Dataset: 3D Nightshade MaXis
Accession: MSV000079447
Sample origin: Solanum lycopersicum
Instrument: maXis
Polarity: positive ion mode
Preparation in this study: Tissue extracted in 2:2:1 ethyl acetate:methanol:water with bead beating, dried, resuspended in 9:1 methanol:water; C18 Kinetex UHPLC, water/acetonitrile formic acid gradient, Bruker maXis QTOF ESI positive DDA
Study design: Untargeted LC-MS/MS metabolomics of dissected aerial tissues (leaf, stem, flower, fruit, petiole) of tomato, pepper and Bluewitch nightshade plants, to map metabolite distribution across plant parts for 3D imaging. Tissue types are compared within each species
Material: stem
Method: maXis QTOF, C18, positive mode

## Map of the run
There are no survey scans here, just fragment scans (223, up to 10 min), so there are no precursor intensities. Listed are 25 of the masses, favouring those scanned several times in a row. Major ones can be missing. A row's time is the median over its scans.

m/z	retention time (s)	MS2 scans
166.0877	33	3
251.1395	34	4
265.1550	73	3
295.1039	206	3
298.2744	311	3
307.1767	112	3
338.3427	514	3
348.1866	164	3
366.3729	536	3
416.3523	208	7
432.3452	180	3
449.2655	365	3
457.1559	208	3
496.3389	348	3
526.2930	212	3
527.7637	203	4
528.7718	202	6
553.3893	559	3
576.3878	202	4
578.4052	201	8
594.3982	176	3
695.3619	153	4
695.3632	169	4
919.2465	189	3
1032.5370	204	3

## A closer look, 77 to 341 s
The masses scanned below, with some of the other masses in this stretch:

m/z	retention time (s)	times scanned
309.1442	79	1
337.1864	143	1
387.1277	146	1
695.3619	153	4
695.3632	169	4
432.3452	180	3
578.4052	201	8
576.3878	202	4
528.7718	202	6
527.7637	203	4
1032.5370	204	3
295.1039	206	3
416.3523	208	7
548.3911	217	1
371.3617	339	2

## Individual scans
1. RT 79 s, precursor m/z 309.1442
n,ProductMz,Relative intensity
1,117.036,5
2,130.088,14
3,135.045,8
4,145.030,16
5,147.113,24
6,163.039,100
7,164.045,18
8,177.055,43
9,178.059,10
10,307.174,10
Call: [M+H]+ of C15H20N2O5; probably Caffeoyl lysine, NC(CCCCNC(=O)C=Cc1ccc(O)c(O)c1)C(=O)O or a near isomer.
Possible structures for C15H20N2O5 [M+H]+ (probability):
- Caffeoyl lysine, NC(CCCCNC(=O)C=Cc1ccc(O)c(O)c1)C(=O)O, p=26%
- NCCCCC(NC(=O)C=Cc1ccc(O)c(O)c1)C(=O)O (in silico), p=8%
- something else, p=66%
Assigned peaks:
- 130.088: C6H12NO2+
- 135.045: C8H7O2+
- 145.030: C9H5O2+
- 147.113: C6H15N2O2+
- 163.039: C9H7O3+
- 177.055: C10H9O3+

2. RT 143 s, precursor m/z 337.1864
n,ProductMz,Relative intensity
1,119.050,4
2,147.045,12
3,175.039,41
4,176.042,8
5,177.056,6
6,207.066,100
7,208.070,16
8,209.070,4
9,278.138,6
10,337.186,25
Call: Tentatively Sinapoylagmatine, COc1cc(C=CC(=O)NCCCCN=C(N)N)cc(OC)c1O (C16H24N4O4, [M+H]+).
Possible structures for C16H24N4O4 [M+H]+ (probability):
- Sinapoylagmatine, COc1cc(C=CC(=O)NCCCCN=C(N)N)cc(OC)c1O, p=66%
- something else, p=34%
Assigned peaks:
- 119.050: C8H7O+
- 147.045: C9H7O2+
- 175.039: C10H7O3+
- 177.056: C10H9O3+
- 207.066: C11H11O4+
- 278.138: C15H20NO4+
- 337.186: C16H25N4O4+ (precursor)

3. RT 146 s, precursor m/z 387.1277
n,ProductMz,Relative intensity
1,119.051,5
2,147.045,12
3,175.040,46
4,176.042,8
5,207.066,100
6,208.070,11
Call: Ion C17H23O10+, likely [M+H]+ of C17H22O10; structure open.
Possible structures for C17H22O10 [M+H]+ (probability):
- COc1cc(C=CC(=O)OCC2OC(O)C(O)C(O)C2O)cc(OC)c1O, p=11%
- Sinapoylhexoside, COc1cc(C=CC(=O)OC2OC(CO)C(O)C(O)C2O)cc(OC)c1O, p=10%
- something else, p=79%
Assigned peaks:
- 119.051: C8H7O+
- 147.045: C9H7O2+
- 175.040: C10H7O3+
- 207.066: C11H11O4+

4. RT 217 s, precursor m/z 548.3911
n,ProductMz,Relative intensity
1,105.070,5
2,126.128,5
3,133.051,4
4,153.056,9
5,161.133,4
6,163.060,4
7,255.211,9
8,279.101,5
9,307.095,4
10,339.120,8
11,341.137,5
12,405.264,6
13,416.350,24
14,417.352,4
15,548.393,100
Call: Ion C32H54NO6+, likely [M+H]+ of C32H53NO6; structure open. A better scan would help confirm this.
Possible structures for C32H53NO6 [M+H]+ (probability):
- CC1CCC2(NC1)OC1CC3C4CCC5CC(OC6OCC(O)C(O)C6O)CCC5(C)C4CCC3(C)C1C2C (in silico), p=14%
- something else, p=86%
Assigned peaks:
- 105.070: C8H9+
- 126.128: C8H16N+
- 133.051: C5H9O4+
- 153.056: C8H9O3+
- 161.133: C12H17+
- 163.060: C6H11O5+
- 255.211: C19H27+
- 279.101: C18H15O3+
- 405.264: C24H37O5+
- 548.393: C32H54NO6+ (precursor)

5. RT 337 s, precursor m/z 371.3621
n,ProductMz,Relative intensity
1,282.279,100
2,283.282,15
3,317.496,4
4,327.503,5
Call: Ion formula probably C22H47N2O2+.
Possible structures (probability):
- CCCCCCCCCCCCCCC(=O)NCCC[N+](C)(C)CCO as [M]+, p=10%
- CCCCCCCCCCCCCCCC(=O)NCCN(CC)CCO as [M+H]+ (in silico), p=4%
- something else, p=86%
Assigned peaks:
- 282.279: C18H36NO+

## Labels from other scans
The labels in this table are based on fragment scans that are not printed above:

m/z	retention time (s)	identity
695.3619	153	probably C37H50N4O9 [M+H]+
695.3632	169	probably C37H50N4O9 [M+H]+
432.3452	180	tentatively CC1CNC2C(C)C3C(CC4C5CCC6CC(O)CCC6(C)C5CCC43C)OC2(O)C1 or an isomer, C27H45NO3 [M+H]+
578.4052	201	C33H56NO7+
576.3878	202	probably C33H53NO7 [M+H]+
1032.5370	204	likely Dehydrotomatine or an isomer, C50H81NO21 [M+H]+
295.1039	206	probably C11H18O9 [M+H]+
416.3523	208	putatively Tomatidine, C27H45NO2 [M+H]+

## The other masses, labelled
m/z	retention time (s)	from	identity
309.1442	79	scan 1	likely Caffeoyl lysine or an isomer, C15H20N2O5 [M+H]+
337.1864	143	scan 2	tentatively Sinapoylagmatine, C16H24N4O4 [M+H]+
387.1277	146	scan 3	probably C17H22O10 [M+H]+
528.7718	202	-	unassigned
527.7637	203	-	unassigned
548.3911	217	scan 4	probably C32H53NO6 [M+H]+
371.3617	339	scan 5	tentatively C22H47N2O2+